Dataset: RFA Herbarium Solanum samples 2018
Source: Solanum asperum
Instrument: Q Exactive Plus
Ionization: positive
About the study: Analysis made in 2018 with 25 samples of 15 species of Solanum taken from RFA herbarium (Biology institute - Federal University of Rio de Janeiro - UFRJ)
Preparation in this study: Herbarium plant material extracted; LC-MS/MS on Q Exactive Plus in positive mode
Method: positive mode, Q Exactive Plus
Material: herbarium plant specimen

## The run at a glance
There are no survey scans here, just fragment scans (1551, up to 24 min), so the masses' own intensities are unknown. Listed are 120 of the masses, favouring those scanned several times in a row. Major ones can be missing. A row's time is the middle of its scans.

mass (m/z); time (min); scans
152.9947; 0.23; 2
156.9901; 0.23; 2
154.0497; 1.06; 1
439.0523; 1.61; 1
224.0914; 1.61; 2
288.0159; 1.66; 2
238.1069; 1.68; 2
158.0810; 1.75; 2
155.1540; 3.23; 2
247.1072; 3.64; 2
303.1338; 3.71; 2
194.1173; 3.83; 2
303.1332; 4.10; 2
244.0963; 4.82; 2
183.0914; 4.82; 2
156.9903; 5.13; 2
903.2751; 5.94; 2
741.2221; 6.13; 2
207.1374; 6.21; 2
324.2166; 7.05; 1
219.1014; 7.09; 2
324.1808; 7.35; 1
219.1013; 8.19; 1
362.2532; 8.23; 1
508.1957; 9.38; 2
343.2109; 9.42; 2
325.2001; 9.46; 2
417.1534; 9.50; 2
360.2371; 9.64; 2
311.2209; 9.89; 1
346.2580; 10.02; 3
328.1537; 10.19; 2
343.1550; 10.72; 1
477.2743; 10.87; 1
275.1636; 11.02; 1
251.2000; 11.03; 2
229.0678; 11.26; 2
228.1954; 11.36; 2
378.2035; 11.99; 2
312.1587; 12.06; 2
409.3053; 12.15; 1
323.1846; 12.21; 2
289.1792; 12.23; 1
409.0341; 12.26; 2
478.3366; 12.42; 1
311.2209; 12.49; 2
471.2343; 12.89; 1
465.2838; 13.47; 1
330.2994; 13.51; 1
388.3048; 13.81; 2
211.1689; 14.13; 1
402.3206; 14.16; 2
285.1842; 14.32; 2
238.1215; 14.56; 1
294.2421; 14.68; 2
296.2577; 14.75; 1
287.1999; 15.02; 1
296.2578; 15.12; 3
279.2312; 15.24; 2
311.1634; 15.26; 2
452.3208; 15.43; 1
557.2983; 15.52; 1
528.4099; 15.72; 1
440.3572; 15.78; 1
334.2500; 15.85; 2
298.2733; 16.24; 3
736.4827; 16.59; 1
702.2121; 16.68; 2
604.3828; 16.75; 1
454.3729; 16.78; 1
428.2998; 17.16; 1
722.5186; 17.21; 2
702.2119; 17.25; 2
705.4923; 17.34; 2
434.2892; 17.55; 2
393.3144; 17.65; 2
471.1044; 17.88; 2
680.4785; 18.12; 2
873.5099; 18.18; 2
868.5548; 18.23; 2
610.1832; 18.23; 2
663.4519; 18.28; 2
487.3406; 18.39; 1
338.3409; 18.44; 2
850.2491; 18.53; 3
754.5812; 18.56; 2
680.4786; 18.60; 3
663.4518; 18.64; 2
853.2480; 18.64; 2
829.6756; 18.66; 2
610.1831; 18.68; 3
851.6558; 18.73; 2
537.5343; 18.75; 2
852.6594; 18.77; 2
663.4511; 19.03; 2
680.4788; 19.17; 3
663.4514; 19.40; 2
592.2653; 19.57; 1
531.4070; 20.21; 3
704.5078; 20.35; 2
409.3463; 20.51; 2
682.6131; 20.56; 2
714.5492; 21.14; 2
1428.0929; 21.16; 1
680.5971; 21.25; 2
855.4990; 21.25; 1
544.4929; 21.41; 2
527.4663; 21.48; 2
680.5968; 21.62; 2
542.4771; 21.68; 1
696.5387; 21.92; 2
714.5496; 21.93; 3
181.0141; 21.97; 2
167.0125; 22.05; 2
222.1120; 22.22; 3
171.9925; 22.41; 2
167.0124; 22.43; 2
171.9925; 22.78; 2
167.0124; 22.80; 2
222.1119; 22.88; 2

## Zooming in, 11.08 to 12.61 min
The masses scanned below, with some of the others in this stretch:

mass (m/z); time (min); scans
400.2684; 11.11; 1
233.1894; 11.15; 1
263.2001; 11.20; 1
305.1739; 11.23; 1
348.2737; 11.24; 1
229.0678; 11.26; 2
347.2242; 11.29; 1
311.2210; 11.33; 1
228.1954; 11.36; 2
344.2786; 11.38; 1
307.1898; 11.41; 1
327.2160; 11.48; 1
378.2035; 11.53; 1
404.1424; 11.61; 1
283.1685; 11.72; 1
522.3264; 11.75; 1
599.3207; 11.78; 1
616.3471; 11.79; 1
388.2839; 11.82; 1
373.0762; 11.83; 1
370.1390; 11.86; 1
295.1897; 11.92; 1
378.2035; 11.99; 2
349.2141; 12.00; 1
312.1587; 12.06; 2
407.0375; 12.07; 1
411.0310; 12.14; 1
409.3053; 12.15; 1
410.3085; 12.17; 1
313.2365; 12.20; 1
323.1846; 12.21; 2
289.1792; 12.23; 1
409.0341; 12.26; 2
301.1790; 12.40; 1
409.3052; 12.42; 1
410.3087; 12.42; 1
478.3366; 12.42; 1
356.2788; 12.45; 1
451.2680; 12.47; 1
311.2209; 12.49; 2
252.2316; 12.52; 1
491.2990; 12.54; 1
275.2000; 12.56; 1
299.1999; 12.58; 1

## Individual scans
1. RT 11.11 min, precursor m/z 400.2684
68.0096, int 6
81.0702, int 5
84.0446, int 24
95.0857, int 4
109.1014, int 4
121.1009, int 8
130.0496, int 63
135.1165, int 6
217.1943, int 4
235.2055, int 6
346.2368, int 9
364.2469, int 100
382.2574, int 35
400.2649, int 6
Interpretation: The ion is C21H38NO6+.
Structure candidates for C21H37NO6 [M+H]+, most likely first: O=C(O)C1CCC(=O)N1C(=O)CCCCCCCCCCCCCC(O)CO (in silico): 0.04; CCCCCCC(O)C(O)CCCCCCCC(=O)N1C(=O)CCC1C(=O)O (in silico): 0.04; O=C(O)C1CCC(=O)N1C(=O)CCCCCCCCC(O)CCCCCCO (in silico): 0.03; none of these: 0.89
Peak formulas, by exact mass: 81.0702 C6H9+; 84.0446 C4H6NO+; 95.0857 C7H11+; 121.1009 C9H13+; 130.0496 C5H8NO3+; 135.1165 C10H15+; 235.2055 C16H27O+; 346.2368 C21H32NO3+ (3 H2O lost); 364.2469 C21H34NO4+ (2 H2O lost); 382.2574 C21H36NO5+ (H2O lost); 400.2649 C21H38NO6+ precursor

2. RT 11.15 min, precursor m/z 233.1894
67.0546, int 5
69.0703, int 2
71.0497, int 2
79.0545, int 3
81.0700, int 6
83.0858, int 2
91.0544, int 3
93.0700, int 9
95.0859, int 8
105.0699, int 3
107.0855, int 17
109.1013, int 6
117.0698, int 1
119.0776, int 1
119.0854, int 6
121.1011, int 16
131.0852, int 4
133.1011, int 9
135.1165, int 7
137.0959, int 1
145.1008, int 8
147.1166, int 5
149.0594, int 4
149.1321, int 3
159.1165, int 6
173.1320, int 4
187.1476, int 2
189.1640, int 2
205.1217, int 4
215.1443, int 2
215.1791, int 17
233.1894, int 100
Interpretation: The ion is C16H25O+.
Peak formulas, by exact mass: 67.0546 C5H7+; 69.0703 C5H9+; 71.0497 C4H7O+; 79.0545 C6H7+; 81.0700 C6H9+; 83.0858 C6H11+; 91.0544 C7H7+; 93.0700 C7H9+; 95.0859 C7H11+; 105.0699 C8H9+; 107.0855 C8H11+; 109.1013 C8H13+; 117.0698 C9H9+; 119.0854 C9H11+; 121.1011 C9H13+; 131.0852 C10H11+; 133.1011 C10H13+; 135.1165 C10H15+ (C6H10O lost); 137.0959 C9H13O+ (C7H12 lost); 145.1008 C11H13+ (C5H12O lost); 147.1166 C11H15+ (C5H10O lost); 149.1321 C11H17+ (C5H8O lost); 159.1165 C12H15+ (C4H10O lost); 173.1320 C13H17+ (C3H8O lost); 187.1476 C14H19+ (C2H6O lost); 189.1640 C14H21+ (C2H4O lost); 215.1791 C16H23+ (H2O lost); 233.1894 C16H25O+ precursor

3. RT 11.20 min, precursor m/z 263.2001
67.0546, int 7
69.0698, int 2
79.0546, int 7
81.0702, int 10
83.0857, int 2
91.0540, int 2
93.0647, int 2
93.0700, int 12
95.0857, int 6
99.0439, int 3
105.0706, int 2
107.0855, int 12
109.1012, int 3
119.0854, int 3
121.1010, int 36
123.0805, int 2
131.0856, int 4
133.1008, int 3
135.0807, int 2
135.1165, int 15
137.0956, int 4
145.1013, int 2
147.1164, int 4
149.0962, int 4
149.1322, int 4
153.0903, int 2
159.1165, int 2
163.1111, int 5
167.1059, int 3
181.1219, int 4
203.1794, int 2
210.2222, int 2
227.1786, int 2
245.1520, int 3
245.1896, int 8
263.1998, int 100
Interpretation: The ion is C17H27O2+.
Peak formulas, by exact mass: 67.0546 C5H7+; 69.0698 C5H9+; 79.0546 C6H7+; 81.0702 C6H9+; 83.0857 C6H11+; 91.0540 C7H7+; 93.0700 C7H9+; 95.0857 C7H11+; 99.0439 C5H7O2+; 105.0706 C8H9+; 107.0855 C8H11+; 109.1012 C8H13+; 119.0854 C9H11+; 121.1010 C9H13+; 123.0805 C8H11O+; 131.0856 C10H11+; 133.1008 C10H13+; 135.0807 C9H11O+; 135.1165 C10H15+; 137.0956 C9H13O+; 145.1013 C11H13+; 147.1164 C11H15+; 149.0962 C10H13O+; 149.1322 C11H17+; 153.0903 C9H13O2+; 159.1165 C12H15+; 163.1111 C11H15O+; 167.1059 C10H15O2+ (C7H12 lost); 181.1219 C11H17O2+ (C6H10 lost); 203.1794 C15H23+ (C2H4O2 lost); 227.1786 C17H23+ (2 H2O lost); 245.1896 C17H25O+ (H2O lost); 263.1998 C17H27O2+ precursor

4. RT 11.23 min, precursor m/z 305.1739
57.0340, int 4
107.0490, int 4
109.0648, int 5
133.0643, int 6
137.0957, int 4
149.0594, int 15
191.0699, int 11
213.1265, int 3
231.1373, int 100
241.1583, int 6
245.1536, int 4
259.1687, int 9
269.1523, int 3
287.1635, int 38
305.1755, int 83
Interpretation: The ion is C18H25O4+.
Peak formulas, by exact mass: 57.0340 C3H5O+; 109.0648 C7H9O+; 133.0643 C9H9O+; 149.0594 C9H9O2+; 191.0699 C11H11O3+; 231.1373 C15H19O2+ (C3H6O2 lost); 241.1583 C17H21O+ (CH2O2 + H2O lost); 259.1687 C17H23O2+ (CH2O2 lost); 287.1635 C18H23O3+ (H2O lost); 305.1755 C18H25O4+ precursor

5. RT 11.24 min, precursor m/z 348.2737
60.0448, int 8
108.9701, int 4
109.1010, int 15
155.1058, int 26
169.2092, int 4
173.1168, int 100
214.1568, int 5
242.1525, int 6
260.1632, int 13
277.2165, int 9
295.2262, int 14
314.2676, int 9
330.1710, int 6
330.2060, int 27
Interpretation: Tentative composition C18H38NO5+.
Peak formulas, by exact mass: 60.0448 C2H6NO+; 109.1010 C8H13+; 155.1058 C9H15O2+; 173.1168 C9H17O3+; 277.2165 C18H29O2+; 295.2262 C18H31O3+ (2 H2O + NH3 lost)

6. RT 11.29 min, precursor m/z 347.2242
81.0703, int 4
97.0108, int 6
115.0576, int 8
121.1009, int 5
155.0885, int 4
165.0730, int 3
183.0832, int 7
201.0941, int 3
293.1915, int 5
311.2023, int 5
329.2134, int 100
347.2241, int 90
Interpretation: Tentative composition C18H35O4S+.
Peak formulas, by exact mass: 97.0108 C5H5S+; 115.0576 C6H11S+; 121.1009 C9H13+; 155.0885 C9H15S+; 183.0832 C10H15OS+; 329.2134 C18H33O3S+ (H2O lost); 347.2241 C18H35O4S+ precursor

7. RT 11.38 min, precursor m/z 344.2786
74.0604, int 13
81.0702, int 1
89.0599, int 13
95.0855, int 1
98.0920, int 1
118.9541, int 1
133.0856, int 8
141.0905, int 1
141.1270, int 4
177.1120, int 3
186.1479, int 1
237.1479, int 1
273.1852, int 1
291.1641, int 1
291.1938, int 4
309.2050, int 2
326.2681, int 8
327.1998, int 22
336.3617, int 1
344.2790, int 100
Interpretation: The ion is C19H38NO4+.
Peak formulas, by exact mass: 74.0604 C3H8NO+; 81.0702 C6H9+; 95.0855 C7H11+; 141.0905 C8H13O2+; 141.1270 C9H17O+; 326.2681 C19H36NO3+ (H2O lost); 344.2790 C19H38NO4+ precursor

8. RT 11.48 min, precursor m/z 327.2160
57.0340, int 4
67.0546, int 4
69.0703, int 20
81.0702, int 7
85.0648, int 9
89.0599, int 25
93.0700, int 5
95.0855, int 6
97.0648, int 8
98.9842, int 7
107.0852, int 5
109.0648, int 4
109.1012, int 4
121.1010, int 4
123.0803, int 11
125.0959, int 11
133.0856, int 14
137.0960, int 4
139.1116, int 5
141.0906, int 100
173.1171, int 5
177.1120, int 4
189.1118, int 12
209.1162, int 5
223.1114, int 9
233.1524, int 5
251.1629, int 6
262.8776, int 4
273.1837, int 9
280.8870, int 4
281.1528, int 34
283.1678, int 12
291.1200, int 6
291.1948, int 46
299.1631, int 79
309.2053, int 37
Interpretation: The ion is C18H31O5+.
Peak formulas, by exact mass: 57.0340 C3H5O+; 69.0703 C5H9+; 81.0702 C6H9+; 85.0648 C5H9O+; 93.0700 C7H9+; 95.0855 C7H11+; 97.0648 C6H9O+; 107.0852 C8H11+; 109.1012 C8H13+; 121.1010 C9H13+; 123.0803 C8H11O+; 125.0959 C8H13O+; 137.0960 C9H13O+; 139.1116 C9H15O+; 141.0906 C8H13O2+; 173.1171 C9H17O3+; 189.1118 C9H17O4+; 209.1162 C12H17O3+; 233.1524 C15H21O2+; 251.1629 C15H23O3+ (C3H8O2 lost); 273.1837 C18H25O2+ (3 H2O lost); 291.1948 C18H27O3+ (2 H2O lost); 309.2053 C18H29O4+ (H2O lost)

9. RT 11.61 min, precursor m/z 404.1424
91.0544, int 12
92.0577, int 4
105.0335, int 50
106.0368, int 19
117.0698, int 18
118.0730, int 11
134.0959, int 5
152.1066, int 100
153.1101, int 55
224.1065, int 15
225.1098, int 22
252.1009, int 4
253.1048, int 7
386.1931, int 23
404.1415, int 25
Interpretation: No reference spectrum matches. No formula scored well. Small ions: 152.1066 C9H14NO+, 134.0959 C9H12N+, 117.0698 C9H9+, 91.0544 C7H7+.

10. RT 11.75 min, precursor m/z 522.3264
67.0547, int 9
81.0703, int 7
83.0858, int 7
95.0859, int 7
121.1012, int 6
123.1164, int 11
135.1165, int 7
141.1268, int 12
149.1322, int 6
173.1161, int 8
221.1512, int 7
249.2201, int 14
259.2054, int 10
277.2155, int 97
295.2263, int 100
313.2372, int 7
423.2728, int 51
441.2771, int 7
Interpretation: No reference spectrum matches. No formula scored well. Small ions: 149.1322 C11H17+, 141.1268 C9H17O+, 135.1165 C10H15+, 123.1164 C9H15+, 121.1012 C9H13+, 95.0859 C7H11+, 83.0858 C6H11+.

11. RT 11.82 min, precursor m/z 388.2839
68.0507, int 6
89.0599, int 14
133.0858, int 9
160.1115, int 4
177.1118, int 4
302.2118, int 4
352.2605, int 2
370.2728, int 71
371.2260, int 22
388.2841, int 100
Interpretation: The ion is C24H38NO3+.
Peak formulas, by exact mass: 160.1115 C11H14N+; 302.2118 C19H28NO2+ (C5H10O lost); 370.2728 C24H36NO2+ (H2O lost); 388.2841 C24H38NO3+ precursor

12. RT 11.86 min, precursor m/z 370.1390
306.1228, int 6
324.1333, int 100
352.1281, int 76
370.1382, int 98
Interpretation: Ion C19H20N3O5+, likely [M+H]+ of C19H19N3O5; structure open.
Peak formulas, by exact mass: 306.1228 C18H16N3O2+ (CH2O2 + H2O lost); 324.1333 C18H18N3O3+ (CH2O2 lost); 352.1281 C19H18N3O4+ (H2O lost); 370.1382 C19H20N3O5+ precursor

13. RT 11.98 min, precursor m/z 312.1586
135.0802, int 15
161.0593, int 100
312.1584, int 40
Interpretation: The ion is C19H22NO3+.
Peak formulas, by exact mass: 135.0802 C9H11O+; 161.0593 C10H9O2+; 312.1584 C19H22NO3+ precursor

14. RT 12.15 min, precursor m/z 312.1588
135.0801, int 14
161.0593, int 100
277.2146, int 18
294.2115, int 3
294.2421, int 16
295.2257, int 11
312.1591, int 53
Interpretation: The ion is C19H22NO3+.
Peak formulas, by exact mass: 135.0801 C9H11O+; 161.0593 C10H9O2+; 312.1591 C19H22NO3+ precursor

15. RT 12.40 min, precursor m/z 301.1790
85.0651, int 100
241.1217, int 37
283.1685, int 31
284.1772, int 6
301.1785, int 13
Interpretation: The ion is C19H25O3+.
Peak formulas, by exact mass: 85.0651 C5H9O+; 241.1217 C16H17O2+ (C3H8O lost); 283.1685 C19H23O2+ (H2O lost); 301.1785 C19H25O3+ precursor

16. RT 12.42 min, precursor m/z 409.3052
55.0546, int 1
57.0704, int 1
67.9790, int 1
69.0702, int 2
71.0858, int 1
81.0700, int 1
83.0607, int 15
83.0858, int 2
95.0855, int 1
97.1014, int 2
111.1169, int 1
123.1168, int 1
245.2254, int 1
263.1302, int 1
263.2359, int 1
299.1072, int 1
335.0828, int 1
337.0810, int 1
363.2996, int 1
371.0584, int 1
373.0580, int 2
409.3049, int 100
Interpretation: Best formula C23H40N2O4 as [M+H]+; not identified further.
Peak formulas, by exact mass: 55.0546 C4H7+; 57.0704 C4H9+; 69.0702 C5H9+; 71.0858 C5H11+; 81.0700 C6H9+; 83.0607 C4H7N2+; 83.0858 C6H11+; 95.0855 C7H11+; 97.1014 C7H13+; 111.1169 C8H15+; 123.1168 C9H15+; 245.2254 C18H29+; 409.3049 C23H41N2O4+ precursor

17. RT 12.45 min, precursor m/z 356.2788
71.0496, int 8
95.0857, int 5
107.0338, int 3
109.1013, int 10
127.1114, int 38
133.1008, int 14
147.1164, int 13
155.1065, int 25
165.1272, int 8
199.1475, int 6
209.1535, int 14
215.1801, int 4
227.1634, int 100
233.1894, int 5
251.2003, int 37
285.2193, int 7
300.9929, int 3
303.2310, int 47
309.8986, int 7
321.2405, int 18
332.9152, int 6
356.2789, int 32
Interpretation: Ion C20H38NO4+, likely [M+NH4]+ of C20H34O4; structure open.
Peak formulas, by exact mass: 71.0496 C4H7O+; 95.0857 C7H11+; 109.1013 C8H13+; 127.1114 C8H15O+; 133.1008 C10H13+; 147.1164 C11H15+; 155.1065 C9H15O2+; 165.1272 C11H17O+; 209.1535 C13H21O2+; 227.1634 C13H23O3+; 251.2003 C16H27O2+; 303.2310 C20H31O2+ (2 H2O + NH3 lost); 356.2789 C20H38NO4+ precursor

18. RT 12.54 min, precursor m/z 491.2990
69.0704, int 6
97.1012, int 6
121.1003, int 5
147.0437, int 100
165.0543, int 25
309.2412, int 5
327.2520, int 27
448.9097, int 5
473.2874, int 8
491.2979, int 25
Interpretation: The ion is C28H43O7+.
Peak formulas, by exact mass: 69.0704 C5H9+; 97.1012 C7H13+; 121.1003 C9H13+; 147.0437 C9H7O2+; 165.0543 C9H9O3+; 309.2412 C19H33O3+; 327.2520 C19H35O4+; 491.2979 C28H43O7+ precursor

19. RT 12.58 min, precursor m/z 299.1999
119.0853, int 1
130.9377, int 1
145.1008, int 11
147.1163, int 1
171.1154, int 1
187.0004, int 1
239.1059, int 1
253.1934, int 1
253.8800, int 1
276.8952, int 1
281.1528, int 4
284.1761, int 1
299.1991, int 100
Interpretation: The ion is C20H27O2+. This scan alone may not settle the call.
Peak formulas, by exact mass: 119.0853 C9H11+; 145.1008 C11H13+; 147.1163 C11H15+; 299.1991 C20H27O2+ precursor

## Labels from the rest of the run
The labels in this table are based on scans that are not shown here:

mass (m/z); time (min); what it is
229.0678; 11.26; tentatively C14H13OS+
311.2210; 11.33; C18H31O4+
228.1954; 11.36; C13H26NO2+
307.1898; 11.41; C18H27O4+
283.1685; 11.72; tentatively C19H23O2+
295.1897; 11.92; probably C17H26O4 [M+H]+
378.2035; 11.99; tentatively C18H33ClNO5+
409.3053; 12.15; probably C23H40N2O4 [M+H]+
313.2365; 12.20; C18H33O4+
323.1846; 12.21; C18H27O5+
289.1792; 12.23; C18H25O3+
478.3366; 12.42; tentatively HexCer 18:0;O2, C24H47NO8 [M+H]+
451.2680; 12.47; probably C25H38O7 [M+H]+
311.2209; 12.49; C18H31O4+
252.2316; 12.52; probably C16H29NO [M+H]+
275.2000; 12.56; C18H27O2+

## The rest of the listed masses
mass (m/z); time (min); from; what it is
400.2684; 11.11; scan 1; C21H38NO6+
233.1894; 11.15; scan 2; C16H25O+
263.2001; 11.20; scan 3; C17H27O2+
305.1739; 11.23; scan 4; C18H25O4+
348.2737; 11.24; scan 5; tentatively C18H38NO5+
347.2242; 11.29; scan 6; tentatively C18H35O4S+
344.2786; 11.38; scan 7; C19H38NO4+
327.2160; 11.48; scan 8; C18H31O5+
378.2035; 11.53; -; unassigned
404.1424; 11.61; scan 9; unassigned
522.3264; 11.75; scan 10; unassigned
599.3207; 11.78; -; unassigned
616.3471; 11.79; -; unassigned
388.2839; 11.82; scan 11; C24H38NO3+
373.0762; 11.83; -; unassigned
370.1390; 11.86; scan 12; probably C19H19N3O5 [M+H]+
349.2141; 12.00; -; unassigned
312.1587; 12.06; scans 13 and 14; C19H22NO3+
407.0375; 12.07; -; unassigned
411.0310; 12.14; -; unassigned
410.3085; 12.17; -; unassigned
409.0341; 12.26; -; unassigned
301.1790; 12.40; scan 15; C19H25O3+
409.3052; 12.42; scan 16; probably C23H40N2O4 [M+H]+
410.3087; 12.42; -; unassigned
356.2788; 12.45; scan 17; probably C20H34O4 [M+NH4]+
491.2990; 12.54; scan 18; C28H43O7+
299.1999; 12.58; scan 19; probably C20H27O2+